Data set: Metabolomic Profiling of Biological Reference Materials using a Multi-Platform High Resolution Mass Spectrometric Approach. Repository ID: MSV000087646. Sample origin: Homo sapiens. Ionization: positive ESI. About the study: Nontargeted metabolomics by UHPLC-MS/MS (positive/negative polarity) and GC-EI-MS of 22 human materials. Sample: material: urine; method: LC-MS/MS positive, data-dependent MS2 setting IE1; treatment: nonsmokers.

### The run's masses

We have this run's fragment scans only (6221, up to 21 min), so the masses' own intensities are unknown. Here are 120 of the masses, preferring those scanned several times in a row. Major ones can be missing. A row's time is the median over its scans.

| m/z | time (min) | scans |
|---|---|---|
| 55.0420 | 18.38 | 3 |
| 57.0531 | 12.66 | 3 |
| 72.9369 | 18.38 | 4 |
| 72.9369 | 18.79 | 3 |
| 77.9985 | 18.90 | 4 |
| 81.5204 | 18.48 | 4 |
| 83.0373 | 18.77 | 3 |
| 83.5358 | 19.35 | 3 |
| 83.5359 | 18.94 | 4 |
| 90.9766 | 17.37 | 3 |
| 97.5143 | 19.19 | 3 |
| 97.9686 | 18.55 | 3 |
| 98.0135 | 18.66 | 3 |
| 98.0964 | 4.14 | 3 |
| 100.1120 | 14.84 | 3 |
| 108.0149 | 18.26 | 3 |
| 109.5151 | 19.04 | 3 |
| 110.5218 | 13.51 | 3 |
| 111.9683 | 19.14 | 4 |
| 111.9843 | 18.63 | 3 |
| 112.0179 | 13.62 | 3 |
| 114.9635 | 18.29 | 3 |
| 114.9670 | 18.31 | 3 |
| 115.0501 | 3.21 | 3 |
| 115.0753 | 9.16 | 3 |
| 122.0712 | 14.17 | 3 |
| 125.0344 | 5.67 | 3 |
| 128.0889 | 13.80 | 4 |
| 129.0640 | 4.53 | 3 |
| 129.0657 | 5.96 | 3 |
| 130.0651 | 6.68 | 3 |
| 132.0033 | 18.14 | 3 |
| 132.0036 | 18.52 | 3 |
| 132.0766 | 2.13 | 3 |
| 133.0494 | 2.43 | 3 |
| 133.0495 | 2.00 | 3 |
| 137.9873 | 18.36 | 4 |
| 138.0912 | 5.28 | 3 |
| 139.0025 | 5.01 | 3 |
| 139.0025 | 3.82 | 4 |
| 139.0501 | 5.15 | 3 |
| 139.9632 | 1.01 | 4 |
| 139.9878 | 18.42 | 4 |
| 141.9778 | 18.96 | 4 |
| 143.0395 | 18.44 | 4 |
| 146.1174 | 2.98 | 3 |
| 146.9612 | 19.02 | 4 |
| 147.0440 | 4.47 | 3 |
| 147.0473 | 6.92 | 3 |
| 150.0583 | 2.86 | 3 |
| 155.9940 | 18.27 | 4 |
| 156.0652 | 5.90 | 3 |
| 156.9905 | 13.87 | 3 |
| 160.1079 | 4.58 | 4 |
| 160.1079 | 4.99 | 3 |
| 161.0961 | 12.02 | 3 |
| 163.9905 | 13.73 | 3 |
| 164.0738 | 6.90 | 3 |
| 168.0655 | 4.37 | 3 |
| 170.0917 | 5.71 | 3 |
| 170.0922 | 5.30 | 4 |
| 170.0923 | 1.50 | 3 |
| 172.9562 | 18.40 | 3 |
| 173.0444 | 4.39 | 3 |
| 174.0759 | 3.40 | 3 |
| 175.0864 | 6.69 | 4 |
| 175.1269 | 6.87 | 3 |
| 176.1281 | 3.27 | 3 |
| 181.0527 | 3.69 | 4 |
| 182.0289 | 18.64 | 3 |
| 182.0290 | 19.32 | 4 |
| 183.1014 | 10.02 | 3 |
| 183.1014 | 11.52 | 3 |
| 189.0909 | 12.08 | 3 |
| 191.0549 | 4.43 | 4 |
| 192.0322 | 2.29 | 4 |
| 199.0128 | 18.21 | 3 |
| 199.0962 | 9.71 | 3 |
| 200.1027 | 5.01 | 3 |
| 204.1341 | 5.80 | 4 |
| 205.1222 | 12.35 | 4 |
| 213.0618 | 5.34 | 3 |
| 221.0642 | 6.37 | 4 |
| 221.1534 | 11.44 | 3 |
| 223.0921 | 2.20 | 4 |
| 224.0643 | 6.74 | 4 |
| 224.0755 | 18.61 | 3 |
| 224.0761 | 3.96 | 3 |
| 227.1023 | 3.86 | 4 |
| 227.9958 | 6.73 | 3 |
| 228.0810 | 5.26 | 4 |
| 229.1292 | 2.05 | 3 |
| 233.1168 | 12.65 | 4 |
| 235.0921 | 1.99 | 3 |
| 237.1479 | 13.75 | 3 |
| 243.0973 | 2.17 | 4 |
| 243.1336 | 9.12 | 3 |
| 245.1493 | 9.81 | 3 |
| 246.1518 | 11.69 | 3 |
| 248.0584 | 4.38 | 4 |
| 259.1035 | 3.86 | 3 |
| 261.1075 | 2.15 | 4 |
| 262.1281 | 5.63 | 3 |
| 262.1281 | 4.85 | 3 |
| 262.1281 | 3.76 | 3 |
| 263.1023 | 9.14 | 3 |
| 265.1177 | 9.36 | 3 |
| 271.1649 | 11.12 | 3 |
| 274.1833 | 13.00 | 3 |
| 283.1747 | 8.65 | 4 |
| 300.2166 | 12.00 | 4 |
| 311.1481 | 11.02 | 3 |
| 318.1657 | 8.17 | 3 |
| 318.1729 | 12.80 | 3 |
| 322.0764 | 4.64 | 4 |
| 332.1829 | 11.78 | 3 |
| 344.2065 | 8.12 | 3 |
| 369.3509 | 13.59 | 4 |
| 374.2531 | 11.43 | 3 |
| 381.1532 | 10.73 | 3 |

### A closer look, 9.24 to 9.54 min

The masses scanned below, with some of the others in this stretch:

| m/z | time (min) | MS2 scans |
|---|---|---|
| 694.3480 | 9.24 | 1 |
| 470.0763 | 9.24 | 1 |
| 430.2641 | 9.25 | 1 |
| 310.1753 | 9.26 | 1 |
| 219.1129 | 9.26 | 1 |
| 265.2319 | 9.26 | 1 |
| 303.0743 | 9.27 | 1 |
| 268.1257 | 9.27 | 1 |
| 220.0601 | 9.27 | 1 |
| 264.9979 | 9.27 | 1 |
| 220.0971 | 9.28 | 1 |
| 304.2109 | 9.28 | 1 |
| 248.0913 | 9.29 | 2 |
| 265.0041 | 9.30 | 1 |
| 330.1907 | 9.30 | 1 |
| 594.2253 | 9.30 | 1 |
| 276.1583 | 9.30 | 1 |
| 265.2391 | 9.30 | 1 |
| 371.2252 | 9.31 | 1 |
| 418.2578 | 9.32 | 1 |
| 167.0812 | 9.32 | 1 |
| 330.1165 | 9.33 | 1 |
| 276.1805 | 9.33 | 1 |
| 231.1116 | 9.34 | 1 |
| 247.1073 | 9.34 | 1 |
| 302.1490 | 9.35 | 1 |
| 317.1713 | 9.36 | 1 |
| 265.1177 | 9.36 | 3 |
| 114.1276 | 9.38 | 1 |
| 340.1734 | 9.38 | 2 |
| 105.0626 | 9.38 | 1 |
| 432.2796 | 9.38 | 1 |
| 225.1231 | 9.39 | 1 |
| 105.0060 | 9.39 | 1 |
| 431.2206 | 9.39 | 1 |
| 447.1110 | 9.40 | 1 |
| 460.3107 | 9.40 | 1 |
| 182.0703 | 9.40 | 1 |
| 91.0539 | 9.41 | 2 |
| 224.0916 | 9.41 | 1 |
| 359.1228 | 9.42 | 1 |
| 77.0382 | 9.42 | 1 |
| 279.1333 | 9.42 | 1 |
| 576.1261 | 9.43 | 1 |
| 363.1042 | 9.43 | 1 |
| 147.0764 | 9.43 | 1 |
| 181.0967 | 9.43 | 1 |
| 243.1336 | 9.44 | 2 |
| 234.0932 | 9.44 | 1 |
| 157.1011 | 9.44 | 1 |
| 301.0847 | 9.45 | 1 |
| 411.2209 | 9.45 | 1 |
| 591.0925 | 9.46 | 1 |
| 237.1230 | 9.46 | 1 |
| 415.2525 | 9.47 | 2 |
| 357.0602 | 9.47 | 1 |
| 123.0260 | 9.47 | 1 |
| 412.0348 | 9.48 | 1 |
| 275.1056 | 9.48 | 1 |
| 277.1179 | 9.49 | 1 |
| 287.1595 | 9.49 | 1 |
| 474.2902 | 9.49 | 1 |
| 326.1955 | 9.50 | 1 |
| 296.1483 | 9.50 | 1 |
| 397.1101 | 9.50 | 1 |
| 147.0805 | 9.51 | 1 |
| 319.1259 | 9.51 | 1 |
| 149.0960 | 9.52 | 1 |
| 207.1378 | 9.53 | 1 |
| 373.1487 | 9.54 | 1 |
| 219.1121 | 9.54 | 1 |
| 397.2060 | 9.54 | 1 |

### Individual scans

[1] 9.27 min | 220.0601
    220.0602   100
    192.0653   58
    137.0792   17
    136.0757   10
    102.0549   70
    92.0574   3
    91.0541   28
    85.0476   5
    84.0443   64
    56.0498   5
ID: C11H10NO4+; most likely C11H9NO4 as [M+H]+. No structure assigned. Likely class: Quinolines and derivatives.
Peak formulas, by exact mass:
220.0602: C11H10NO4+ precursor
192.0653: C10H10NO3+ (CO lost)
136.0757: C8H10NO+ (C3O3 lost)
91.0541: C7H7+ (C4H3NO4 lost)
84.0443: C4H6NO+ (C7H4O3 lost)
56.0498: C3H6N+ (C8H4O4 lost)
Chance of each structure for C11H9NO4 [M+H]+:
4-hydroxy-8-methoxyquinoline-2-carboxylic acid, COc1cccc2c(O)cc(C(=O)O)nc12 0.38
6-Methoxykynurenic acid, COc1ccc2[nH]c(C(=O)O)cc(=O)c2c1 0.05
7-Methoxy-4-oxo-1,4-dihydroquinoline-2-carboxylic acid, COc1ccc2c(=O)cc(C(=O)O)[nH]c2c1 0.05
COc1cc(C(=O)O)nc2c(O)cccc12 0.05
other 0.47

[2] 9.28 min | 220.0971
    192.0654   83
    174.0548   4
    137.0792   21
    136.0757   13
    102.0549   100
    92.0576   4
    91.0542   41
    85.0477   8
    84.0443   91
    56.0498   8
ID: Composition C12H14NO3+; not identified further.
Peak formulas, by exact mass:
192.0654: C10H10NO3+ (C2H4 lost)
136.0757: C8H10NO+ (C4H4O2 lost)
102.0549: C4H8NO2+ (C8H6O lost)
91.0542: C7H7+ (C5H7NO3 lost)
84.0443: C4H6NO+ (C8H8O2 lost)
56.0498: C3H6N+ (C9H8O3 lost)

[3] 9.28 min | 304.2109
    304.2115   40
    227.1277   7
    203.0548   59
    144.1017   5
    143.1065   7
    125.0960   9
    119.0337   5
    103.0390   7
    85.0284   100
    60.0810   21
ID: [M+H]+ of CAR 8:0;O, C15H29NO5 (rule-based lipid annotation). Only the carbons, unsaturation and extra oxygens of the chain are known.
Peak formulas, by exact mass:
304.2115: C15H30NO5+ precursor
227.1277: C12H19O4+
144.1017: C7H14NO2+ (C8H16O3 lost)
143.1065: C8H15O2+ (C7H15NO3 lost)
125.0960: C8H13O+ (C7H17NO4 lost)
119.0337: C4H7O4+ (C11H23NO lost)
103.0390: C4H7O3+
85.0284: C4H5O2+
60.0810: C3H10N+

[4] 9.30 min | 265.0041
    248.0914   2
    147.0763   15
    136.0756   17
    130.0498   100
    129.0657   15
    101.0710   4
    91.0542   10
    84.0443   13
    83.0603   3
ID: Formula candidates: C8H10ClN2O4S+ 0.38.

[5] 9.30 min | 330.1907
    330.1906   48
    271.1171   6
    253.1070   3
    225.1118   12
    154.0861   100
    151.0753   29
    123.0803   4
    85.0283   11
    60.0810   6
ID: Composition C16H28NO6+; not identified further. Likely class: Fatty Acyls. This scan alone may not settle the call.
Peak formulas, by exact mass:
330.1906: C16H28NO6+ precursor
271.1171: C13H19O6+ (C3H9N lost)
225.1118: C12H17O4+ (C4H11NO2 lost)
154.0861: C8H12NO2+ (C8H16O4 lost)
151.0753: C9H11O2+ (C7H17NO4 lost)
123.0803: C8H11O+
85.0283: C4H5O2+
60.0810: C3H10N+

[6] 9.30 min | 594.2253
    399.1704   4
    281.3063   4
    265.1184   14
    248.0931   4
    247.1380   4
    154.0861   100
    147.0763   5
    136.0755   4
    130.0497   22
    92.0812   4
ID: Fragments with one fitting formula: 154.0861 C8H12NO2+, 147.0763 C5H11N2O3+, 130.0497 C5H8NO3+.

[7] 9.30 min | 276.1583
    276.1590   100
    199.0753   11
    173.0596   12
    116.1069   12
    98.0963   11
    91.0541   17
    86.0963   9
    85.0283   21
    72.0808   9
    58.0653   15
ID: Tentatively 4-Hydroxypropranolol, CC(C)NCC(O)COc1ccc(O)c2ccccc12 or a related isomer (C16H21NO3, [M+H]+). Likely class: Naphthalenes.
Peak formulas, by exact mass:
276.1590: C16H22NO3+ precursor
199.0753: C13H11O2+
173.0596: C11H9O2+ (C5H13NO lost)
116.1069: C6H14NO+ (C10H8O2 lost)
98.0963: C6H12N+ (C10H10O3 lost)
91.0541: C7H7+ (C9H15NO3 lost)
86.0963: C5H12N+ (C11H10O3 lost)
85.0283: C4H5O2+ (C12H17NO lost)
72.0808: C4H10N+
58.0653: C3H8N+
Chance of each structure for C16H21NO3 [M+H]+:
4-Hydroxypropranolol, CC(C)NCC(O)COc1ccc(O)c2ccccc12 0.39
other 0.61

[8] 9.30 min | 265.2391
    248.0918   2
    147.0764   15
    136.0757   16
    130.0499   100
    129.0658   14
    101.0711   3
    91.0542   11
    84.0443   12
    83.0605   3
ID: No annotation.

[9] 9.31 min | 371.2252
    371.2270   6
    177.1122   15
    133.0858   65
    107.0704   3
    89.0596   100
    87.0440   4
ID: Best structure, with high confidence: Octaethylene glycol, OCCOCCOCCOCCOCCOCCOCCOCCO (C16H34O9, [M+H]+). Likely class: Organooxygen compounds.
Peak formulas, by exact mass:
371.2270: C16H35O9+ precursor
177.1122: C8H17O4+ (*CCOCCOCCOCCO)
133.0858: C6H13O3+ (*CCOCCOCCO)
89.0596: C4H9O2+ (*CCOCCO)
Chance of each structure for C16H34O9 [M+H]+:
Octaethylene glycol, OCCOCCOCCOCCOCCOCCOCCOCCO 0.92
other 0.08

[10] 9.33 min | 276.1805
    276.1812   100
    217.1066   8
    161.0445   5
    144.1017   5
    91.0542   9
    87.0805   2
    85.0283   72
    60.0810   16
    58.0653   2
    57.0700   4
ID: Fragments are those of a acylcarnitine. Mass fits CAR 6:0;O, C13H25NO5, as [M+H]+. Only the carbons, unsaturation and extra oxygens of the chain are known.
Peak formulas, by exact mass:
276.1812: C13H26NO5+ precursor
217.1066: C10H17O5+ (C3H9N lost)
161.0445: C6H9O5+ (C7H17N lost)
144.1017: C7H14NO2+ (C6H12O3 lost)
91.0542: C7H7+
85.0283: C4H5O2+ (C9H21NO3 lost)
60.0810: C3H10N+
57.0700: C4H9+

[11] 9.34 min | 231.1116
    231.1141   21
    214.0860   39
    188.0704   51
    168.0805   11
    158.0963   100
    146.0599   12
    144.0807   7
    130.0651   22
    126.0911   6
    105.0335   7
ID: Neutral formula C13H14N2O2 ([M+H]+); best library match Tetrahydroharman-3-carboxylic acid, SMILES CC1NC(C(=O)O)Cc2c1[nH]c1ccccc21. A positional isomer or stereoisomer could give the same spectrum. Class: Alkaloids and derivatives / Harmala alkaloids.
Peak formulas, by exact mass:
231.1141: C13H15N2O2+ precursor
214.0860: C13H12NO2+ (NH3 lost)
188.0704: C11H10NO2+ (C2H5N lost)
168.0805: C12H10N+ (CH5NO2 lost)
158.0963: C11H12N+ (C2H3NO2 lost)
146.0599: C9H8NO+ (C4H7NO lost)
144.0807: C10H10N+ (C3H5NO2 lost)
130.0651: C9H8N+ indolylmethyl (quinolinium)

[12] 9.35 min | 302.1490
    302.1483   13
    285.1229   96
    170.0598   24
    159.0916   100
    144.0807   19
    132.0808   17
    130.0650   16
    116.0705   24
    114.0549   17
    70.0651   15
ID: C16H19N3O3, [M+H]+: trp-pro or an isomer (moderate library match). NC(Cc1c[nH]c2ccccc12)C(=O)N1CCCC1C(=O)O. Compound class: Carboxylic acids and derivatives.
Peak formulas, by exact mass:
302.1483: C16H20N3O3+ precursor
285.1229: C16H17N2O3+ (NH3 lost)
170.0598: C11H8NO+ (C5H12N2O2 lost)
159.0916: C10H11N2+ (C6H9NO3 lost)
144.0807: C10H10N+ (C6H10N2O3 lost)
132.0808: C9H10N+ (C7H10N2O3 lost)

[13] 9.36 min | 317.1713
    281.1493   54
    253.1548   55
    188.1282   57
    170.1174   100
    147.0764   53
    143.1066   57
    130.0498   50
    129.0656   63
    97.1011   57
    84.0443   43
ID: C14H25N2O6+; most likely C14H24N2O6 as [M+H]+. No structure assigned. Likely class: Carboxylic acids and derivatives.
Peak formulas, by exact mass:
281.1493: C14H21N2O4+ (2 H2O lost)
253.1548: C13H21N2O3+ (CH2O2 + H2O lost)
188.1282: C9H18NO3+ (C5H7NO3 lost)
170.1174: C9H16NO2+ (C5H9NO4 lost)
147.0764: C5H11N2O3+ (C9H14O3 lost)
143.1066: C8H15O2+ (C6H10N2O4 lost)
130.0498: C5H8NO3+ (C9H17NO3 lost)
129.0656: C5H9N2O2+ (C9H16O4 lost)
97.1011: C7H13+
84.0443: C4H6NO+

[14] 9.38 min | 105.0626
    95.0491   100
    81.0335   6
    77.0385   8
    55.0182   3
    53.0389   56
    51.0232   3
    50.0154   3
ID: Not annotated.

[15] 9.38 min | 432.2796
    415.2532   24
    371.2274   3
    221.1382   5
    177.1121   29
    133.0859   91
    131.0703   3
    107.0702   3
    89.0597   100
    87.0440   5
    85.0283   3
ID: [M+NH4]+ of C18H38O10, probably Nonaethylene glycol, OCCOCCOCCOCCOCCOCCOCCOCCOCCO. Likely class: Organooxygen compounds.
Peak formulas, by exact mass:
415.2532: C18H39O10+ (NH3 lost)
221.1382: C10H21O5+ (*CCOCCOCCOCCOCCO)
177.1121: C8H17O4+ (*CCOCCOCCOCCO)
133.0859: C6H13O3+ (*CCOCCOCCO)
89.0597: C4H9O2+ (*CCOCCO)
87.0440: C4H7O2+
Chance of each structure for C18H38O10 [M+NH4]+:
Nonaethylene glycol, OCCOCCOCCOCCOCCOCCOCCOCCOCCO 0.88
other 0.12

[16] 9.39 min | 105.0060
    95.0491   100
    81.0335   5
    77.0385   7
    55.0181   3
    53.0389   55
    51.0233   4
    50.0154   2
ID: No confident match or formula.

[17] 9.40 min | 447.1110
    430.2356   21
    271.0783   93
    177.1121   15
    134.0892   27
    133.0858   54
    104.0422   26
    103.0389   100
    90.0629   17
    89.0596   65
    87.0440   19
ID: Precursor loses C6H8O6 to 271.0783. Fragments with one fitting formula: 133.0858 C6H13O3+, 103.0389 C4H7O3+, 89.0596 C4H9O2+, 87.0440 C4H7O2+. Often a marker: 133.0858 (polyethylene glycol unit), 89.0596 (polyethylene glycol unit); isomers are possible.

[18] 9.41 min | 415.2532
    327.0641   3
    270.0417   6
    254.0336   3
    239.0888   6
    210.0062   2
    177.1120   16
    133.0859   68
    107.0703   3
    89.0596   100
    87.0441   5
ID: Elutes with scan 15, and the two masses fit one molecule, C18H38O10, as [M+NH4]+ there and [M+H]+ here. Tentative: Nonaethylene glycol (C18H38O10, [M+H]+), OCCOCCOCCOCCOCCOCCOCCOCCOCCO, or a close isomer. (Organic oxygen compounds / Organooxygen compounds).
Peak formulas, by exact mass:
177.1120: C8H17O4+
133.0859: C6H13O3+
107.0703: C4H11O3+
89.0596: C4H9O2+
87.0441: C4H7O2+

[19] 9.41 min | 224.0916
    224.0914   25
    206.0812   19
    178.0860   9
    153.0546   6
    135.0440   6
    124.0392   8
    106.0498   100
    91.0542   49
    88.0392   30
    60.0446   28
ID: C11H14NO4+; most likely C11H13NO4 as [M+H]+. No structure assigned. Likely class: Carboxylic acids and derivatives.
Peak formulas, by exact mass:
224.0914: C11H14NO4+ precursor
206.0812: C11H12NO3+ (H2O lost)
178.0860: C10H12NO2+ (CH2O2 lost)
153.0546: C8H9O3+ (C3H5NO lost)
135.0440: C8H7O2+ (C3H7NO2 lost)
124.0392: C6H6NO2+ (C5H8O2 lost)
106.0498: C3H8NO3+ (C8H6O lost)
91.0542: C7H7+ (C4H7NO4 lost)
88.0392: C3H6NO2+ (C8H8O2 lost)
60.0446: C2H6NO+ (C9H8O3 lost)
Chance of each structure for C11H13NO4 [M+H]+:
phenylacetylserine, O=C(Cc1ccccc1)NC(CO)C(=O)O 0.22
other 0.78

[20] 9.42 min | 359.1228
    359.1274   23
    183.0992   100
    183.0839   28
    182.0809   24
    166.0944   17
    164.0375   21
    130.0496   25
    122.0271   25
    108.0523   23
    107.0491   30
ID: Fragments with one fitting formula: 130.0496 C5H8NO3+, 107.0491 C7H7O+.

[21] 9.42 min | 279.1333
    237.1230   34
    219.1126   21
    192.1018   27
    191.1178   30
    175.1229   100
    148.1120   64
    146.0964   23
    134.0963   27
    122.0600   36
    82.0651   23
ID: Ion formula probably C14H19N2O4+.
Peak formulas, by exact mass:
237.1230: C12H17N2O3+ (C2H2O lost)
219.1126: C12H15N2O2+ (C2H4O2 lost)
192.1018: C11H14NO2+ (C3H5NO2 lost)
191.1178: C11H15N2O+ (C3H4O3 lost)
175.1229: C11H15N2+ (C3H4O4 lost)
148.1120: C10H14N+ (C4H5NO4 lost)
146.0964: C10H12N+ (C4H7NO4 lost)
134.0963: C9H12N+ (C5H7NO4 lost)
122.0600: C7H8NO+ (C7H11NO3 lost)
82.0651: C5H8N+ (C9H11NO4 lost)

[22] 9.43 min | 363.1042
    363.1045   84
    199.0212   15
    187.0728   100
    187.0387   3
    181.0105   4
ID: C16H20NaO8+; most likely C16H20O8 as [M+Na]+. No structure assigned.
Peak formulas, by exact mass:
363.1045: C16H20NaO8+ precursor
199.0212: C6H8NaO6+ (C10H12O2 lost)
187.0728: C10H12NaO2+ (C6H8O6 lost)
181.0105: C6H6NaO5+ (C10H14O3 lost)

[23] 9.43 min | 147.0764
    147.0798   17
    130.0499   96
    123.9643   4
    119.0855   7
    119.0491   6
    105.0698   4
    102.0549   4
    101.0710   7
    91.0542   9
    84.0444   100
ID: Composition C5H11N2O3+; not identified further.
Peak formulas, by exact mass:
130.0499: C5H8NO3+ (NH3 lost)
101.0710: C4H9N2O+ (CH2O2 lost)
84.0444: C4H6NO+ (CH5NO2 lost)

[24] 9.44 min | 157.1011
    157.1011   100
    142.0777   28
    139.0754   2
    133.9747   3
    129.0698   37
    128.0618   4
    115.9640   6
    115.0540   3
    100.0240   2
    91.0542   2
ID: Composition C12H13+; not identified further.
Peak formulas, by exact mass:
157.1011: C12H13+ precursor
142.0777: C11H10+•
129.0698: C10H9+ (C2H4 lost)
128.0618: C10H8+•
115.0540: C9H7+ (C3H6 lost)
91.0542: C7H7+ (C5H6 lost)

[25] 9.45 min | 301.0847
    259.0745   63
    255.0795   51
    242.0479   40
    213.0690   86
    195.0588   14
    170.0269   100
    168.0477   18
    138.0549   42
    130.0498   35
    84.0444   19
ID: C12H17N2O5S+; most likely C12H16N2O5S as [M+H]+. No structure assigned. Likely class: Carboxylic acids and derivatives.
Peak formulas, by exact mass:
259.0745: C10H15N2O4S+ (C2H2O lost)
255.0795: C11H15N2O3S+ (CH2O2 lost)
242.0479: C10H12NO4S+ (C2H5NO lost)
213.0690: C9H13N2O2S+ (C3H4O3 lost)
195.0588: C9H11N2OS+ (C3H6O4 lost)
170.0269: C7H8NO2S+ (C5H9NO3 lost)
168.0477: C8H10NOS+ (C4H7NO4 lost)
138.0549: C7H8NO2+ (C5H9NO3S lost)
130.0498: C5H8NO3+ (C7H9NO2S lost)
84.0444: C4H6NO+

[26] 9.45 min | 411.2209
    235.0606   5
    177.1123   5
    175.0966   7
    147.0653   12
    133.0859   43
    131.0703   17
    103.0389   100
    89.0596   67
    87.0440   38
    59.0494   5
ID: C18H35O10+; most likely C18H34O10 as [M+H]+. No structure assigned.
Peak formulas, by exact mass:
177.1123: C8H17O4+
175.0966: C8H15O4+
147.0653: C6H11O4+
133.0859: C6H13O3+
131.0703: C6H11O3+
103.0389: C4H7O3+
89.0596: C4H9O2+
87.0440: C4H7O2+
59.0494: C3H7O+
Chance of each structure for C18H34O10 [M+H]+:
O=C1COCCOCCOCCOCCOCCOCCOCCOCCO1 (in silico) 0.15
other 0.85

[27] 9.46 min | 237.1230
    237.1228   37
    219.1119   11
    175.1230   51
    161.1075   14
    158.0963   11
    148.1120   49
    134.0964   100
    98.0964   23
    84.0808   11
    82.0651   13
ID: Composition C12H17N2O3+; not identified further.
Peak formulas, by exact mass:
237.1228: C12H17N2O3+ precursor
219.1119: C12H15N2O2+ (H2O lost)
175.1230: C11H15N2+ (CH2O3 lost)
161.1075: C10H13N2+ (C2H4O3 lost)
158.0963: C11H12N+ (CH5NO3 lost)
148.1120: C10H14N+ (C2H3NO3 lost)
134.0964: C9H12N+ (C3H5NO3 lost)
98.0964: C6H12N+ (C6H5NO3 lost)
84.0808: C5H10N+ (C7H7NO3 lost)
82.0651: C5H8N+ (C7H9NO3 lost)

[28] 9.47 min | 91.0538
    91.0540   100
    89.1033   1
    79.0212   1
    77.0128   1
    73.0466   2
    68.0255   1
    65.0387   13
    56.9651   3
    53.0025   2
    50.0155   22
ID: Composition C7H7+; not identified further. Possibly formed in the source.
Peak formulas, by exact mass:
91.0540: C7H7+ precursor
65.0387: C5H5+ (C2H2 lost)
50.0155: C4H2+•

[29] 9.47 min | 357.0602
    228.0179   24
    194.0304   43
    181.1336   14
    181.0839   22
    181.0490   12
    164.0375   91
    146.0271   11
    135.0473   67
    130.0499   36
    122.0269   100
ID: C11H21N2O5S3+; most likely C11H20N2O5S3 as [M+H]+. No structure assigned. Likely class: Carboxylic acids and derivatives.
Peak formulas, by exact mass:
228.0179: C6H14NO2S3+ (C5H7NO3 lost)
194.0304: C6H12NO2S2+ (C5H9NO3S lost)
181.1336: C10H17N2O+ (CH4O4S3 lost)
181.0490: C9H9O4+
164.0375: C5H10NO3S+ (C6H11NO2S2 lost)
146.0271: C5H8NO2S+
135.0473: C5H11O2S+
130.0499: C5H8NO3+
122.0269: C3H8NO2S+
Chance of each structure for C11H20N2O5S3 [M+H]+:
CC(=O)NC(CSC(=S)NCCCCS(C)(=O)=O)C(=O)O (in silico) 0.16
other 0.84

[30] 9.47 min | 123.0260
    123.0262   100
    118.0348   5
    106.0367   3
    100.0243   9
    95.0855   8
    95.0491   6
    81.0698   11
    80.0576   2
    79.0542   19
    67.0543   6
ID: No confident match or formula.

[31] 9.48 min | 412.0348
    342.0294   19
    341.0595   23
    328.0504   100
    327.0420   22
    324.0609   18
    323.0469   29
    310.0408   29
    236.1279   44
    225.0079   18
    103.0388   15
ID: Fragments with one fitting formula: 103.0388 C4H7O3+.

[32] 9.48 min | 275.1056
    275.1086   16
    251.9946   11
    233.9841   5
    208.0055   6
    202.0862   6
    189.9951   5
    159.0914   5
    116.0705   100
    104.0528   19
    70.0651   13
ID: C11H19N2O4S+; most likely C11H18N2O4S as [M+H]+. No structure assigned. Likely class: Carboxylic acids and derivatives.
Peak formulas, by exact mass:
275.1086: C11H19N2O4S+ precursor
159.0914: C10H11N2+
116.0705: C5H10NO2+ (C6H9NO2S lost)
104.0528: C4H10NS+ (C7H9NO4 lost)
70.0651: C4H8N+
Chance of each structure for C11H18N2O4S [M+H]+:
CSCCC(NC=O)C(=O)N1CCCC1C(=O)O (in silico) 0.23
other 0.77

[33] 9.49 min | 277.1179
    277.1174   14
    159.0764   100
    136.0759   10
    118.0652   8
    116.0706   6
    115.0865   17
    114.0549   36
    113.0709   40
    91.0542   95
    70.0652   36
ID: Composition C14H17N2O4+; not identified further. Likely class: Carboxylic acids and derivatives.
Peak formulas, by exact mass:
277.1174: C14H17N2O4+ precursor
159.0764: C6H11N2O3+ (C8H6O lost)
136.0759: C8H10NO+ (C6H7NO3 lost)
118.0652: C8H8N+ (C6H9NO4 lost)
116.0706: C5H10NO2+ (C9H7NO2 lost)
115.0865: C5H11N2O+ (C9H6O3 lost)
114.0549: C5H8NO2+ (C9H9NO2 lost)
113.0709: C5H9N2O+ (C9H8O3 lost)
91.0542: C7H7+ (C7H10N2O4 lost)
70.0652: C4H8N+

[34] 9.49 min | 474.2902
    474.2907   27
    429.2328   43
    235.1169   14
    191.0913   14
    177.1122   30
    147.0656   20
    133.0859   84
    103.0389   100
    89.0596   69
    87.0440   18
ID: C20H44NO11+; most likely C20H40O11 as [M+NH4]+. No structure assigned.
Peak formulas, by exact mass:
474.2907: C20H44NO11+ precursor
429.2328: C18H37O11+ (C2H7N lost)
235.1169: C10H19O6+
191.0913: C8H15O5+
177.1122: C8H17O4+
147.0656: C6H11O4+
133.0859: C6H13O3+
103.0389: C4H7O3+
89.0596: C4H9O2+
87.0440: C4H7O2+
Chance of each structure for C20H40O11 [M+NH4]+:
CCOC(=O)COCCOCCOCCOCCOCCOCCOCCOCCO (in silico) 0.19
other 0.81

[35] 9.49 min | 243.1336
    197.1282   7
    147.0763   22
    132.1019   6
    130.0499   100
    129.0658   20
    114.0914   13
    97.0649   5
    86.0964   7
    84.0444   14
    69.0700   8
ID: C11H19N2O4+; most likely C11H18N2O4 as [M+H]+. No structure assigned. Likely class: Carboxylic acids and derivatives.
Peak formulas, by exact mass:
197.1282: C10H17N2O2+ (CH2O2 lost)
147.0763: C5H11N2O3+ (C6H8O lost)
132.1019: C6H14NO2+ (C5H5NO2 lost)
130.0499: C5H8NO3+ (C6H11NO lost)
129.0658: C5H9N2O2+ (C6H10O2 lost)
114.0914: C6H12NO+ (C5H7NO3 lost)
97.0649: C6H9O+ (C5H10N2O3 lost)
86.0964: C5H12N+ (C6H7NO4 lost)
84.0444: C4H6NO+ (C7H13NO3 lost)
69.0700: C5H9+ (C6H10N2O4 lost)

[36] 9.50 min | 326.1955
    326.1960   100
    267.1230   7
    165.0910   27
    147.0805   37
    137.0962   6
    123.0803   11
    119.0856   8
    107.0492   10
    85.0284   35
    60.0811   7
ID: Lipid: CAR 10:3;O (C17H27NO5, [M+H]+).
Peak formulas, by exact mass:
326.1960: C17H28NO5+ precursor
267.1230: C14H19O5+ (C3H9N lost)
165.0910: C10H13O2+ (C7H15NO3 lost)
147.0805: C10H11O+ (C7H17NO4 lost)
137.0962: C9H13O+ (C8H15NO4 lost)
123.0803: C8H11O+
119.0856: C9H11+
107.0492: C7H7O+
85.0284: C4H5O2+
60.0811: C3H10N+

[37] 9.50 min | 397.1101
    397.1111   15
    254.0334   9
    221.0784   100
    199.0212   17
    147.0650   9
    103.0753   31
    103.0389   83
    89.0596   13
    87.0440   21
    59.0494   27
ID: Ion formula probably C16H22NaO10+.
Peak formulas, by exact mass:
397.1111: C16H22NaO10+ precursor
221.0784: C10H14NaO4+ (C6H8O6 lost)
199.0212: C6H8NaO6+ (C10H14O4 lost)
147.0650: C6H11O4+
103.0753: C5H11O2+
103.0389: C4H7O3+
89.0596: C4H9O2+
87.0440: C4H7O2+
59.0494: C3H7O+

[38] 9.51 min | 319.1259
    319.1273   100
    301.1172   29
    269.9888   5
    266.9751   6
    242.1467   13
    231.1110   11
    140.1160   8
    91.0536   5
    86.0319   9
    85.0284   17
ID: Ion formula probably C14H20N2NaO5+.

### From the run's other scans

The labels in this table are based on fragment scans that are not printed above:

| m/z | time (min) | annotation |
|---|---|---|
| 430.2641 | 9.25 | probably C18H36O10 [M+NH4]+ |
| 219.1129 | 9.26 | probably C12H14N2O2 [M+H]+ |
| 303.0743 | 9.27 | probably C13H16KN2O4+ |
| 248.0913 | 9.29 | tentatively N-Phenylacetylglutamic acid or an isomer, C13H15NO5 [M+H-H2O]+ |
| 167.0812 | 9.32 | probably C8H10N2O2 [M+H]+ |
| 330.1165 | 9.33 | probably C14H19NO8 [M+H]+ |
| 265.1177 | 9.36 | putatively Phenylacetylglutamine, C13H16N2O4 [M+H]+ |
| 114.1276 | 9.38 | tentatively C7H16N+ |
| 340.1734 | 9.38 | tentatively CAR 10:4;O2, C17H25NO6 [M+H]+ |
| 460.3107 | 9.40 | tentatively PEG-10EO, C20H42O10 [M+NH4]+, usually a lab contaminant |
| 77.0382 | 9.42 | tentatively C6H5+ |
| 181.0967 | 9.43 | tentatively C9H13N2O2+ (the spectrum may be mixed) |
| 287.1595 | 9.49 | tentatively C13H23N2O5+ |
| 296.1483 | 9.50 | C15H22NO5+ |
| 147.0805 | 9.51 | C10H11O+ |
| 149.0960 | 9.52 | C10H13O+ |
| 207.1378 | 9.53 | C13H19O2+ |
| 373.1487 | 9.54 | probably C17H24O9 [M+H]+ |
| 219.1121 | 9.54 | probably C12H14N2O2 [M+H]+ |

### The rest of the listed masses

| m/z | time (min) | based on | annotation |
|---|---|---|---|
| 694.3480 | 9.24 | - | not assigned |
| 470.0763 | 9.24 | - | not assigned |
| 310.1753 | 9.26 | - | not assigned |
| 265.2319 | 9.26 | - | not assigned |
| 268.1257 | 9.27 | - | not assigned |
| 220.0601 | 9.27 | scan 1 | probably C11H9NO4 [M+H]+ |
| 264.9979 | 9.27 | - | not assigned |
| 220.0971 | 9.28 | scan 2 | C12H14NO3+ |
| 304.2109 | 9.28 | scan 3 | CAR 8:0;O, C15H29NO5 [M+H]+ |
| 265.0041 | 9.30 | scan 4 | not assigned |
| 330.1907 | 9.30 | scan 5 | probably C16H28NO6+ |
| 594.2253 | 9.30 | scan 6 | not assigned |
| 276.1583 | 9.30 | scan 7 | tentatively 4-Hydroxypropranolol or an isomer, C16H21NO3 [M+H]+ |
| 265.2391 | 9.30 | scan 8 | not assigned |
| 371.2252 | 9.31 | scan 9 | Octaethylene glycol, C16H34O9 [M+H]+, usually a lab contaminant |
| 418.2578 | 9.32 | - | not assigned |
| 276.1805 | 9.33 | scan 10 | CAR 6:0;O, C13H25NO5 [M+H]+ |
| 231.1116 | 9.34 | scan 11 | putatively Tetrahydroharman-3-carboxylic acid, C13H14N2O2 [M+H]+ |
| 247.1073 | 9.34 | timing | probably [M+H-H2O]+ of the molecule that gives 265.1177 (putatively Phenylacetylglutamine) |
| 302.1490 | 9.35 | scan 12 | tentatively trp-pro or an isomer, C16H19N3O3 [M+H]+ |
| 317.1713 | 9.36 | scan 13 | probably C14H24N2O6 [M+H]+ |
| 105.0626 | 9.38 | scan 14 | not assigned |
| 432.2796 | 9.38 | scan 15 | likely Nonaethylene glycol, C18H38O10 [M+NH4]+, usually a lab contaminant |
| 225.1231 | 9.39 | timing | probably [M+H-H2O]+ of the molecule that gives 243.1336 (C11H18N2O4) |
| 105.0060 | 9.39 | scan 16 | not assigned |
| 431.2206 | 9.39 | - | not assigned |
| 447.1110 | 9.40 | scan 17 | not assigned |
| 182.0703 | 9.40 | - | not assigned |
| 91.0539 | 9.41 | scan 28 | probably C7H7+ |
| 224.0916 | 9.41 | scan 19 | probably C11H13NO4 [M+H]+ |
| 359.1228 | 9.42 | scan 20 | not assigned |
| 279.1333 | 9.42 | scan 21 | tentatively C14H19N2O4+ |
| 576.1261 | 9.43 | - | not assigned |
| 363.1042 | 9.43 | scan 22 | probably C16H20O8 [M+Na]+ |
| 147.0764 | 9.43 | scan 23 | C5H11N2O3+ |
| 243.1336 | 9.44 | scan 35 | probably C11H18N2O4 [M+H]+ |
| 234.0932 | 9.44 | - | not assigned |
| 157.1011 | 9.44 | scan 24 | C12H13+ |
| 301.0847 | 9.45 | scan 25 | probably C12H16N2O5S [M+H]+ |
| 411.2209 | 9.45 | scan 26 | probably C18H34O10 [M+H]+ |
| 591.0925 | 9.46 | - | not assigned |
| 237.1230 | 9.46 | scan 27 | C12H17N2O3+ |
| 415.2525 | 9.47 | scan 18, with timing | probably [M+H]+ of the molecule that gives 432.2796 (likely Nonaethylene glycol), usually a lab contaminant |
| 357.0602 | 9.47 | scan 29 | probably C11H20N2O5S3 [M+H]+ |
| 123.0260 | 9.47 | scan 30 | not assigned |
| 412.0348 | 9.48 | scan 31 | not assigned |
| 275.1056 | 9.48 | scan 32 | probably C11H18N2O4S [M+H]+ |
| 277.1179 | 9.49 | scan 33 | C14H17N2O4+ |
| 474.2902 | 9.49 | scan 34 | probably C20H40O11 [M+NH4]+ |
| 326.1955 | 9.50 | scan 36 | CAR 10:3;O, C17H27NO5 [M+H]+ |
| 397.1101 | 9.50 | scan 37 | tentatively C16H22NaO10+ |
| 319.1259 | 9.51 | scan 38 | tentatively C14H20N2NaO5+ |
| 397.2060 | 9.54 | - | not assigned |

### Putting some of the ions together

- At 9.36 min, 2 masses probably come from one molecule, putatively Phenylacetylglutamine (C13H16N2O4): 265.1177 [M+H]+ and 247.1073 [M+H-H2O]+.
- At 9.38 min, 2 masses probably come from one molecule, likely Nonaethylene glycol (C18H38O10), usually a lab contaminant: 432.2796 [M+NH4]+ and 415.2525 [M+H]+.
- At 9.44 min, 2 masses probably come from one molecule, C11H18N2O4: 243.1336 [M+H]+ and 225.1231 [M+H-H2O]+.